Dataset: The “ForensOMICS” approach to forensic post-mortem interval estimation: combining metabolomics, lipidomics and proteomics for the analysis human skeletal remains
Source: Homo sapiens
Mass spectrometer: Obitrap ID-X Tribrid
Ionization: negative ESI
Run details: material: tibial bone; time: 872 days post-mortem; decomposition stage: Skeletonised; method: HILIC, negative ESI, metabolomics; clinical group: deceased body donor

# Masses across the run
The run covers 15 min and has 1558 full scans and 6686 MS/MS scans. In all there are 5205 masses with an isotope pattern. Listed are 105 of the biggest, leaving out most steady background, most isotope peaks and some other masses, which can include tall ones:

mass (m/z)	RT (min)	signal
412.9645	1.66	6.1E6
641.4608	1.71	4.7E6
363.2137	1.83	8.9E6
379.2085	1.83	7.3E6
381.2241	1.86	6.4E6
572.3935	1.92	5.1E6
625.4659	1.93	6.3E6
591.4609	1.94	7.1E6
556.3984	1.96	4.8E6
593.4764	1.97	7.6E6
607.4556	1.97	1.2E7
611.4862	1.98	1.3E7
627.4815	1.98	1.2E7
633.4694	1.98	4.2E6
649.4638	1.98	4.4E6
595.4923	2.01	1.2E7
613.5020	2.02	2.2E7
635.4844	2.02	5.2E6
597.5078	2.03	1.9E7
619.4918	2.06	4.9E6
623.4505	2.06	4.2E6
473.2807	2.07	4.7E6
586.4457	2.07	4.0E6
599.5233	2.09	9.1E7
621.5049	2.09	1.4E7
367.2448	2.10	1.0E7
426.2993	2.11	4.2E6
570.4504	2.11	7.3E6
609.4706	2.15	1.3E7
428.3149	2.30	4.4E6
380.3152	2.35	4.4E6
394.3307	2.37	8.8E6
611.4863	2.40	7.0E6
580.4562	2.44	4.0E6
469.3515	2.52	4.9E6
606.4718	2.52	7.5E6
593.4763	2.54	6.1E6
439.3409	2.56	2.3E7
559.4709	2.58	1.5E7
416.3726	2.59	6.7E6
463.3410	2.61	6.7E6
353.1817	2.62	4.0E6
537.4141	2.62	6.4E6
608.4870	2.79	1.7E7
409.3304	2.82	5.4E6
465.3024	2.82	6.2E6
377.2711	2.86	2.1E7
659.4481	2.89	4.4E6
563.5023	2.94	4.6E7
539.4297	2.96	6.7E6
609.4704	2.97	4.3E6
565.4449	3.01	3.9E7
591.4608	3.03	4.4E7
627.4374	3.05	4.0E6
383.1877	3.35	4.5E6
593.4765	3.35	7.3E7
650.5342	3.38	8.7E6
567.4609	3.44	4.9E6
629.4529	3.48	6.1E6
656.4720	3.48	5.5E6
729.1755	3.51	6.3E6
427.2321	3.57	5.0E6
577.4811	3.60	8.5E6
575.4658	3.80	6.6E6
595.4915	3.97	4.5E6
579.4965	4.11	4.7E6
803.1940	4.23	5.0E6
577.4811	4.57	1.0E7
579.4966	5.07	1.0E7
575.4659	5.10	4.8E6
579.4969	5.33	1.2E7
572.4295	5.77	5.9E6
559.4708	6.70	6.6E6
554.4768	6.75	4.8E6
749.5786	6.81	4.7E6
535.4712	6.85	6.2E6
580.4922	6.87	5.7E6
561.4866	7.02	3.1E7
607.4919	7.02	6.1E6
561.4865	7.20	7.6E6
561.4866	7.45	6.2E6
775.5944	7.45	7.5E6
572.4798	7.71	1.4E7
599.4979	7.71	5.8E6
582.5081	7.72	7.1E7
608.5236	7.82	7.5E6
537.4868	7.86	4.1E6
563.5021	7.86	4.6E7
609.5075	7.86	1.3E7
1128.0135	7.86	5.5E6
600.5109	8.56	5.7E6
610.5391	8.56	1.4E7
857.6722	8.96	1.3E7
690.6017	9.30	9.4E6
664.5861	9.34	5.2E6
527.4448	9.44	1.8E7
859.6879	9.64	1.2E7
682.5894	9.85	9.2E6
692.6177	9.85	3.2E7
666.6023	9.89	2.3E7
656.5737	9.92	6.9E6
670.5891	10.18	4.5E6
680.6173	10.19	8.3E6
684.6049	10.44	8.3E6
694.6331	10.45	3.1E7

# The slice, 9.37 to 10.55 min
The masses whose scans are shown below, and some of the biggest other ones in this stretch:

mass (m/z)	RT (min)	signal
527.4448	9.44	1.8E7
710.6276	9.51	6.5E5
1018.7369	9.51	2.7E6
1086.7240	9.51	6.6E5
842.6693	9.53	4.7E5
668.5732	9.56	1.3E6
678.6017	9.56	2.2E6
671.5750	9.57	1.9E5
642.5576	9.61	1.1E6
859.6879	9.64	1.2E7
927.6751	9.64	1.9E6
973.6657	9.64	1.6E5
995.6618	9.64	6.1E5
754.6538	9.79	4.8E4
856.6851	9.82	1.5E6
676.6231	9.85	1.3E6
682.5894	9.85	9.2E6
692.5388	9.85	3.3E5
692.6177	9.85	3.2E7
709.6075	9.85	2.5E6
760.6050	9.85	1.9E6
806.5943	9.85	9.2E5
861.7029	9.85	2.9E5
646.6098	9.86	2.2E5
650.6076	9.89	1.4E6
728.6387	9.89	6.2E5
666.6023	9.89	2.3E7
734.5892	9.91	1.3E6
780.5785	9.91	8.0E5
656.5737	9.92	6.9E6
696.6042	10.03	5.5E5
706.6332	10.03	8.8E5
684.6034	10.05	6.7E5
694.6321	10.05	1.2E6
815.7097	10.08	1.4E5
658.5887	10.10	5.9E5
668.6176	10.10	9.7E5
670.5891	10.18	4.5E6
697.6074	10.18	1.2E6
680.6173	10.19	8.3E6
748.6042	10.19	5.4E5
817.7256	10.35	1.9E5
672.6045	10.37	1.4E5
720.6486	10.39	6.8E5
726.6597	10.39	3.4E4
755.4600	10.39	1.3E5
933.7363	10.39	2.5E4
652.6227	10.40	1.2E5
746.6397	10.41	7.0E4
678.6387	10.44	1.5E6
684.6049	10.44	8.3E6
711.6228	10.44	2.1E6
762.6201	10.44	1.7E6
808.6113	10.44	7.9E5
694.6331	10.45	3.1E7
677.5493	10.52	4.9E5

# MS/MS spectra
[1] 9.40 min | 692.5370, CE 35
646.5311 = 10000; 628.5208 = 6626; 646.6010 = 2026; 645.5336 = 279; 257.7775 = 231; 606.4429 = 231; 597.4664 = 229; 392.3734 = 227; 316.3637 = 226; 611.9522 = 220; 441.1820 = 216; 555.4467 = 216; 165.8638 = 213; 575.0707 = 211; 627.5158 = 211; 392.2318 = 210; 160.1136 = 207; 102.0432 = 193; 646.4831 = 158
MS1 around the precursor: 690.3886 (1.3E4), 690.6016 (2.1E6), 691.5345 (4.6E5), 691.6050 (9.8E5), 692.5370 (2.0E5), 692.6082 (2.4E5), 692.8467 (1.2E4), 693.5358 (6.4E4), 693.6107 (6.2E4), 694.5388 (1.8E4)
Reads as inorganic or metal-containing ion. Estimated probability 0.80. The spectrum may be mixed.

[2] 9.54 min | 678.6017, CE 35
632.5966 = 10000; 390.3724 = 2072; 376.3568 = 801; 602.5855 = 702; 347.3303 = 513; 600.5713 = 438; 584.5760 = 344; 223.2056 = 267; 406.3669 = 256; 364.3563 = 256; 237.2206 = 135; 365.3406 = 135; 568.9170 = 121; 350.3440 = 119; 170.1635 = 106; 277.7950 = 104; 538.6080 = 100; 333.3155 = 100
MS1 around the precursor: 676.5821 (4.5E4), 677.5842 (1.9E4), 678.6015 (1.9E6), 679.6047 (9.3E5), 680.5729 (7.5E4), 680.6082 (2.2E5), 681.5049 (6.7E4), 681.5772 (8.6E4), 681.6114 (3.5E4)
Composition C42H80NO5-; not identified further. Estimated probability 1.00. Likely class: Sphingolipids.
Peak assignments:
- 347.3303 C24H43O-
- 376.3568 C25H46NO-
- 390.3724 C26H48NO-
- 600.5713 C40H74NO2-
- 602.5855 C40H76NO2-
- 632.5966 C41H78NO3-

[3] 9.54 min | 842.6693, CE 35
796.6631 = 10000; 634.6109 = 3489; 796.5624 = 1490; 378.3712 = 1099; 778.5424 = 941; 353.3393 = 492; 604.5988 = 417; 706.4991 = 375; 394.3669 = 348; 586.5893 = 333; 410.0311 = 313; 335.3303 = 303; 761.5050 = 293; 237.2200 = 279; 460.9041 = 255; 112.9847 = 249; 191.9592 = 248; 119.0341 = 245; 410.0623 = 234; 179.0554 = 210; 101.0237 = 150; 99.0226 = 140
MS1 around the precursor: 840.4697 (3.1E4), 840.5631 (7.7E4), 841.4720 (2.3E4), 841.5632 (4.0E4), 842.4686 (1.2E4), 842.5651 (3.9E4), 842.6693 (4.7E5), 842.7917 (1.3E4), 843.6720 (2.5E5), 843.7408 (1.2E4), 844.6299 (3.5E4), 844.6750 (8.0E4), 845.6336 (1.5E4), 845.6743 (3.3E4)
Composition C48H92NO10-; not identified further. Estimated probability 0.99.
Peak assignments:
- 353.3393 C23H45O2-
- 378.3712 C25H48NO-
- 604.5988 C40H78NO2-
- 634.6109 C41H80NO3-
- 796.6631 C47H90NO8-

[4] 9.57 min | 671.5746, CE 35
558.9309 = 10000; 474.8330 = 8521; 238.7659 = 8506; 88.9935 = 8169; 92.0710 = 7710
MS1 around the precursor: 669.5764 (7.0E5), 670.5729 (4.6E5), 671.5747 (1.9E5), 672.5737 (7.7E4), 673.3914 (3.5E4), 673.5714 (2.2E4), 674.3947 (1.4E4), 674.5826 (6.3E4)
Reads as inorganic or metal-containing ion. Estimated probability 0.65.

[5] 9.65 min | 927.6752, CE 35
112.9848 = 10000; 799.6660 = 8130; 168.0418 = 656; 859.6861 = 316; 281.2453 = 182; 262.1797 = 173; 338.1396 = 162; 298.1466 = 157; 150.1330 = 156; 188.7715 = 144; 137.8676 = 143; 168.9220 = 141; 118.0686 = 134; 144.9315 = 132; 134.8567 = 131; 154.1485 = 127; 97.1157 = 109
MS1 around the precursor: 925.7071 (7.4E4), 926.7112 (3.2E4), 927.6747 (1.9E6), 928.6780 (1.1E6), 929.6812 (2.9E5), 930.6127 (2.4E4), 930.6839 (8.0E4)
Composition C49H97N2NaO10P-; not identified further. Another ion of the same compound would help confirm this. Estimated probability 0.97.
Peak assignments:
- 112.9848 C2H2NaO4-

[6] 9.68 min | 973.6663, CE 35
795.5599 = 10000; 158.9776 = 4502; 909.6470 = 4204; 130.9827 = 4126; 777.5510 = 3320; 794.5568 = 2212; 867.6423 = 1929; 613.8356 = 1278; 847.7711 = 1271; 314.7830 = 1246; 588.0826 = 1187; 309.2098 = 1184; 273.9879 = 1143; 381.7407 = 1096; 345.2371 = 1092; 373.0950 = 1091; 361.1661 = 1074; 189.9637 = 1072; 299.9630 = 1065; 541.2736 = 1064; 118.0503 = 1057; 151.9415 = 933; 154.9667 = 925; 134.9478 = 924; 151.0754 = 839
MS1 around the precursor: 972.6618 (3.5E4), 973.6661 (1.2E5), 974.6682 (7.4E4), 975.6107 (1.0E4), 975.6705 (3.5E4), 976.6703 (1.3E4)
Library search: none. No confident formula. Neutral losses: CH2O2 + H2O to 909.6470.

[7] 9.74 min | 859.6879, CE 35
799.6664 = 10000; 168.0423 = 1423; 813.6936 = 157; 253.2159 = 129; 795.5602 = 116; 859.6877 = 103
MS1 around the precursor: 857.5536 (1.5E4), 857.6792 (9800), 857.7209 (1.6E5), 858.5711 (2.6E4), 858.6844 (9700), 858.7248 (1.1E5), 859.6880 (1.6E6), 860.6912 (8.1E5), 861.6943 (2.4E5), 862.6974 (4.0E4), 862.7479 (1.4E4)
Fragments are those of a sphingomyelin. Mass fits SM 42:1;O2, C47H95N2O6P, as [M+HCOO]-.
Peak assignments:
- 168.0423 C4H11NO4P-
- 799.6664 C46H92N2O6P-
- 859.6877 C48H96N2O8P- precursor

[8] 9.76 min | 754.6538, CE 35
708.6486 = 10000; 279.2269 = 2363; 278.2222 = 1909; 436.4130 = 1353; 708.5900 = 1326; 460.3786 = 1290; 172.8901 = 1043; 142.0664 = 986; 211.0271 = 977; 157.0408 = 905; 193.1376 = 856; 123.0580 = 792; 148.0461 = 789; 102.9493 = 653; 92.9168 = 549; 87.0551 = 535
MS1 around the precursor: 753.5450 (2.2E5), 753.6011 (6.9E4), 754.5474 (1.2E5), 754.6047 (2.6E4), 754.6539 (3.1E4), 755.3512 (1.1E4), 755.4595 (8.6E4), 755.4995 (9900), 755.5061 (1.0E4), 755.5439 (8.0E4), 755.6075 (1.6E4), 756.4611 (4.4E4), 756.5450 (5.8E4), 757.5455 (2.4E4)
Composition C45H88NO7-; not identified further. Estimated probability 1.00.
Peak assignments:
- 142.0664 C10H8N-
- 436.4130 C28H54NO2-
- 708.6486 C44H86NO5-

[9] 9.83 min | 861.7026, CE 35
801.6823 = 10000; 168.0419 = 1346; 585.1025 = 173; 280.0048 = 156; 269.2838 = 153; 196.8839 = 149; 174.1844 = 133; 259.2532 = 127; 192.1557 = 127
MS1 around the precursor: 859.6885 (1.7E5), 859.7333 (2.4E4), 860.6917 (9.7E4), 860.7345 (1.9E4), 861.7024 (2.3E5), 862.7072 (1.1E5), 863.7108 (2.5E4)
Lipid: SM 42:0;O2 (C47H97N2O6P, [M+HCOO]-).
Peak assignments:
- 168.0419 C4H11NO4P-
- 801.6823 C46H94N2O6P-

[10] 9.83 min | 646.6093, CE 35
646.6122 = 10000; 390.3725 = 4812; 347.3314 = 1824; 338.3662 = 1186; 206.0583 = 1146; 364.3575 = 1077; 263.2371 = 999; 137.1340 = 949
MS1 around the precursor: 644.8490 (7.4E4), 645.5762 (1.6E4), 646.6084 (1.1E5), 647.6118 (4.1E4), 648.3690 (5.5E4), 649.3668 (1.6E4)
Probably Cer 42:2;O2, C42H81NO3, as [M-H]-. Estimated probability 0.75.
Peak assignments:
- 137.1340 C10H17-
- 263.2371 C18H31O-
- 347.3314 C24H43O-
- 364.3575 C24H46NO-
- 390.3725 C26H48NO-
- 646.6122 C42H80NO3- precursor

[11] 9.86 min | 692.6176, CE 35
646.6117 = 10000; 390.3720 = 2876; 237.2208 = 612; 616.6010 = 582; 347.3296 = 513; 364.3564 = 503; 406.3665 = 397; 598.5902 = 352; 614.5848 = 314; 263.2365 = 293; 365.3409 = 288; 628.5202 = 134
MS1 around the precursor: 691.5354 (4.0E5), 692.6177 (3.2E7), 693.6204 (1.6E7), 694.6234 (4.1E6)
Elutes with scan 10, and together they fit one molecule, C42H81NO3, as [M-H]- there and [M+HCOO]- here. The ion is then C43H82NO5-.
Peak assignments:
- 237.2208 C16H29O-
- 347.3296 C24H43O-
- 364.3564 C24H46NO-
- 390.3720 C26H48NO-
- 616.6010 C41H78NO2-
- 646.6117 C42H80NO3-

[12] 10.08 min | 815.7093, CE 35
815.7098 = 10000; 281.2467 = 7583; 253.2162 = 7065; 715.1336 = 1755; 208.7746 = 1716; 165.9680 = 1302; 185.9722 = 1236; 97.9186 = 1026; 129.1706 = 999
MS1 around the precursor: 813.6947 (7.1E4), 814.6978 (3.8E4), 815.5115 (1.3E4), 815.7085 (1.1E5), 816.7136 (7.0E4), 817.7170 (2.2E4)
Tentative composition C52H95O6-. Estimated probability 0.69.
Peak assignments:
- 253.2162 C16H29O2-
- 281.2467 C18H33O2-
- 815.7098 C52H95O6- precursor

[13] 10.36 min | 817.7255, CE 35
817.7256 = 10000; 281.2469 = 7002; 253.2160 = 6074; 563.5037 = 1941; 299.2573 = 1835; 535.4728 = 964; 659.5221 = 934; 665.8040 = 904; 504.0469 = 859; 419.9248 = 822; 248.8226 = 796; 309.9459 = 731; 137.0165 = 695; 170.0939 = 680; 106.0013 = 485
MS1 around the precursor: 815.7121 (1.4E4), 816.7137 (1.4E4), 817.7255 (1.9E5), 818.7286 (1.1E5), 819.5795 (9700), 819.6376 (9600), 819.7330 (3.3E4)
Tentative composition C52H97O6-. Estimated probability 0.79.
Peak assignments:
- 253.2160 C16H29O2-
- 281.2469 C18H33O2-
- 299.2573 C18H35O3-
- 535.4728 C34H63O4-
- 563.5037 C36H67O4-
- 817.7256 C52H97O6- precursor

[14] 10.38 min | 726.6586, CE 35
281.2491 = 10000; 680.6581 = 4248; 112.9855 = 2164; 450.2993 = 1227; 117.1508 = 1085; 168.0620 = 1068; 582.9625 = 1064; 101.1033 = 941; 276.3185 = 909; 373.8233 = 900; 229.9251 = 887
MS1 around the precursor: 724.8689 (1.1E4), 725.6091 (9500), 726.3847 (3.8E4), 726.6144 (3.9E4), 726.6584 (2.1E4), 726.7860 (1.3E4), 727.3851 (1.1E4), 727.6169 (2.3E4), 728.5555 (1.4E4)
Tentative composition C44H88NO6-. Estimated probability 0.65. The spectrum may be mixed.
Peak assignments:
- 281.2491 C18H33O2-
- 680.6581 C43H86NO4-

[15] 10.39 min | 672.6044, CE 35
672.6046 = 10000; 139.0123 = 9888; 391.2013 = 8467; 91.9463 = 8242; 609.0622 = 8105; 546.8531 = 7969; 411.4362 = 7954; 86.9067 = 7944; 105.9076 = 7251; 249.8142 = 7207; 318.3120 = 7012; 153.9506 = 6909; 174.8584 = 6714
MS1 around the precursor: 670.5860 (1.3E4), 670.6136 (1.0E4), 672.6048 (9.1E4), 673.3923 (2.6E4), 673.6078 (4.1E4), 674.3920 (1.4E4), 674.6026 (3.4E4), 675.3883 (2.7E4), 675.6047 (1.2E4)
Tentative composition C41H83ClNO3-. Another ion of the same compound would help confirm this. Much of the strong signal is not assigned to this ion.

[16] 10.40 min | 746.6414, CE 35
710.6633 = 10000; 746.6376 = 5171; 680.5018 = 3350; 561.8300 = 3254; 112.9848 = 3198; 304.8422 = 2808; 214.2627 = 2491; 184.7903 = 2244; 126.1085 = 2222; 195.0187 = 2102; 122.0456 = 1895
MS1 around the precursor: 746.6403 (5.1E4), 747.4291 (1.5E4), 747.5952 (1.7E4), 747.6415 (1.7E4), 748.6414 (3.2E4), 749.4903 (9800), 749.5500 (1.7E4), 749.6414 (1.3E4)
Composition C44H89ClNO5-; not identified further. A better scan would help confirm this. Much of the strong signal is not assigned to this ion.

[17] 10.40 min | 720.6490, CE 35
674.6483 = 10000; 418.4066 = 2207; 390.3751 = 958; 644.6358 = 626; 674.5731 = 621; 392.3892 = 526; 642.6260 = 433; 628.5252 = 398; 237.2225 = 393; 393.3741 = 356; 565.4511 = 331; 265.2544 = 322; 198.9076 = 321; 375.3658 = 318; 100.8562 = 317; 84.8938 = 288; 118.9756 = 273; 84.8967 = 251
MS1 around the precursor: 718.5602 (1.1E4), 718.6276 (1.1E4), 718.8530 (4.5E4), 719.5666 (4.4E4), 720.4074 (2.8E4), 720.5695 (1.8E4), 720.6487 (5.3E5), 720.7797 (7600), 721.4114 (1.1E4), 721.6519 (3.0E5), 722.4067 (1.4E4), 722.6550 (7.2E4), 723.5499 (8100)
A weak lead: Cer 44:2;O2, C44H85NO3, [M+HCOO]-. Estimated probability 0.52.
Peak assignments:
- 390.3751 C26H48NO-
- 392.3892 C26H50NO-
- 418.4066 C28H52NO-
- 644.6358 C43H82NO2-
- 674.6483 C44H84NO3-

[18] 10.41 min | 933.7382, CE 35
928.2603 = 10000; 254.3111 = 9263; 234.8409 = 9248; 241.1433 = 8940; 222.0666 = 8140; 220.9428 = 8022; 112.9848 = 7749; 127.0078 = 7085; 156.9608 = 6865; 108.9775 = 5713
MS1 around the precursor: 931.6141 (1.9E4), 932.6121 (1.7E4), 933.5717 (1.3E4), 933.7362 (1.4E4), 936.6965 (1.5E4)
Tentative composition C56H101O10-. A better scan would help confirm this. Much of the strong signal is not assigned to this ion.

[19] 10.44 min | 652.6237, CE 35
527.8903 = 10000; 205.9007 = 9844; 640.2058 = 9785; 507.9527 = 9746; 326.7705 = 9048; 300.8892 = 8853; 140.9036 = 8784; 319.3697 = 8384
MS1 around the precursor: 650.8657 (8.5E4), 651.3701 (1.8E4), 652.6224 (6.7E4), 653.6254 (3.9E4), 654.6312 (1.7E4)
Reads as inorganic or metal-containing ion. Estimated probability 0.65.

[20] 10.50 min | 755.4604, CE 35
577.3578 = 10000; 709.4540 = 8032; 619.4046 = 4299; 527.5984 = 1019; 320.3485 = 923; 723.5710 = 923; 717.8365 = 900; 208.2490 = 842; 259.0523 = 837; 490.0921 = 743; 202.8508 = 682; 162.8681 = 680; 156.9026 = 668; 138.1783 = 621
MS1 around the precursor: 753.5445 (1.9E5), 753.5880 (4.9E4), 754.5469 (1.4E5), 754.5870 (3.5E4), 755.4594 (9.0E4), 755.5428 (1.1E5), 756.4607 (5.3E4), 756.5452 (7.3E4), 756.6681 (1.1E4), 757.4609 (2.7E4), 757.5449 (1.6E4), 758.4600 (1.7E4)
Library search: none. Formula candidates: C40H67O13-, score 0.50; C46H63N2O7-, score 0.14; C53H59N2O2-, score 0.10. Under C40H67O13-: fragment formulas: 709.4540 C39H65O11-, 619.4046 C32H59O11-, 577.3578 C29H53O11-. Neutral losses: CH2O2 to 709.4540. The spectrum may be mixed.

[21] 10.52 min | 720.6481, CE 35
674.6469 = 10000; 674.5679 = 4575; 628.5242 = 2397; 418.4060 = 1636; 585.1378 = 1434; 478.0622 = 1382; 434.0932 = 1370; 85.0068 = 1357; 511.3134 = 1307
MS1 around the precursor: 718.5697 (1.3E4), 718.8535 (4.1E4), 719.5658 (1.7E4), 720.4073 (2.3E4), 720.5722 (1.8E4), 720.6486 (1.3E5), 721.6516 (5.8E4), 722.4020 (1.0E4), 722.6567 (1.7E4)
Probably Cer 44:2;O2, C44H85NO3, as [M+HCOO]-. Much of the strong signal is not assigned to this ion.

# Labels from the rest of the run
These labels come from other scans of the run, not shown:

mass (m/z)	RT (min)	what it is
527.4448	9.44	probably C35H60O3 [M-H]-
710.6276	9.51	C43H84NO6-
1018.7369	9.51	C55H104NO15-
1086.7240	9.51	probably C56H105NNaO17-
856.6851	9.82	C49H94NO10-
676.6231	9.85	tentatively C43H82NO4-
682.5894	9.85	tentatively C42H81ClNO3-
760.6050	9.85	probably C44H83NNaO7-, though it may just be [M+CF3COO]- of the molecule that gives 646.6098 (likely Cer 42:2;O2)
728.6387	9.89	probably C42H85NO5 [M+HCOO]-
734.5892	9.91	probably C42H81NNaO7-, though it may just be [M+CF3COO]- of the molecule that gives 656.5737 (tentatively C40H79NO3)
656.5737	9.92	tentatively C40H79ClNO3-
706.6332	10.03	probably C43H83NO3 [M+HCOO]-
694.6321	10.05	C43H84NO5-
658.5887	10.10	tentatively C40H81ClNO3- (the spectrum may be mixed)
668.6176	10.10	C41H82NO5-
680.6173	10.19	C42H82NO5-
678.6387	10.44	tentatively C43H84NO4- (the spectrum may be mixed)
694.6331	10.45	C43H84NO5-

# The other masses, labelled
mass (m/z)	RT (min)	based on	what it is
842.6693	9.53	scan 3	C48H92NO10-
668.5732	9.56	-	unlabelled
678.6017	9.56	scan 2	C42H80NO5-
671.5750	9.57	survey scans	probably an isotope peak of 668.5732
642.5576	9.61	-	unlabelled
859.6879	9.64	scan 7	SM 42:1;O2, C47H95N2O6P [M+HCOO]-
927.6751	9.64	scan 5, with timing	probably [M+HCOO+HCOONa]- of the molecule that gives 859.6879 (SM 42:1;O2)
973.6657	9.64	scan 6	unlabelled
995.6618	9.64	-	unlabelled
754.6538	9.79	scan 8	C45H88NO7-
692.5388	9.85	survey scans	probably an isotope peak of 691.5346
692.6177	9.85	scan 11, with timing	probably [M+HCOO]- of the molecule that gives 646.6098 (likely Cer 42:2;O2)
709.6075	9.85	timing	probably [M+NO3]- of the molecule that gives 646.6098 (likely Cer 42:2;O2)
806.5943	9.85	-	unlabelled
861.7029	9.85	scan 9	SM 42:0;O2, C47H97N2O6P [M+HCOO]-
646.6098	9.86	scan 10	likely Cer 42:2;O2, C42H81NO3 [M-H]-
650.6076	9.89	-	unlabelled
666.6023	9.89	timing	probably [M+HCOO]- of the molecule that gives 656.5737 (tentatively C40H79NO3)
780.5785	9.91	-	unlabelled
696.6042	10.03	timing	probably [M+Cl]- of the molecule that gives 706.6332 (C43H83NO3)
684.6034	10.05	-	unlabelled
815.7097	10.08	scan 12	tentatively C52H95O6-
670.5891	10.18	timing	probably [M+Cl]- of the molecule that gives 680.6173 (C41H81NO3)
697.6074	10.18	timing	probably [M+NO3]- of the molecule that gives 680.6173 (C41H81NO3)
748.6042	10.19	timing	probably [M+HCOO+HCOONa]- of the molecule that gives 680.6173 (C41H81NO3)
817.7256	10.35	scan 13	tentatively C52H97O6-
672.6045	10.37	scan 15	tentatively C41H83ClNO3- (the spectrum may be mixed)
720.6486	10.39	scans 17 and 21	likely Cer 44:2;O2, C44H85NO3 [M+HCOO]- (the spectrum may be mixed)
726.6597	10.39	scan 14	tentatively C44H88NO6- (the spectrum may be mixed)
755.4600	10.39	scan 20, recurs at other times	unlabelled (perhaps background, or a peak's tail)
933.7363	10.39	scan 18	tentatively C56H101O10- (the spectrum may be mixed)
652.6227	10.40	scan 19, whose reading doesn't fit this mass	unlabelled
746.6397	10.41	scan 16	probably C44H89ClNO5- (the spectrum may be mixed)
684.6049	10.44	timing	probably [M+Cl]- of the molecule that gives 694.6331 (C42H83NO3)
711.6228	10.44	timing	probably [M+NO3]- of the molecule that gives 694.6331 (C42H83NO3)
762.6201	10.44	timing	probably [M+HCOO+HCOONa]- of the molecule that gives 694.6331 (C42H83NO3)
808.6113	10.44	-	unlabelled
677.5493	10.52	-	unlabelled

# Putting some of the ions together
- At 9.64 min, 2 masses probably come from one molecule, SM 42:1;O2 (C47H95N2O6P): 859.6879 [M+HCOO]- and 927.6751 [M+HCOO+HCOONa]-.
- At 9.86 min, 3 masses probably come from one molecule, likely Cer 42:2;O2 (C42H81NO3): 646.6098 [M-H]-, 692.6177 [M+HCOO]- and 709.6075 [M+NO3]-.
- At 9.92 min, 2 masses probably come from one molecule, C40H79NO3: 656.5737 [M+Cl]- and 666.6023 [M+HCOO]-.
- At 10.03 min, 2 masses probably come from one molecule, C43H83NO3: 706.6332 [M+HCOO]- and 696.6042 [M+Cl]-.
- At 10.19 min, 4 masses probably come from one molecule, C41H81NO3: 680.6173 [M+HCOO]-, 670.5891 [M+Cl]-, 697.6074 [M+NO3]- and 748.6042 [M+HCOO+HCOONa]-.
- At 10.45 min, 4 masses probably come from one molecule, C42H83NO3: 694.6331 [M+HCOO]-, 684.6049 [M+Cl]-, 711.6228 [M+NO3]- and 762.6201 [M+HCOO+HCOONa]-.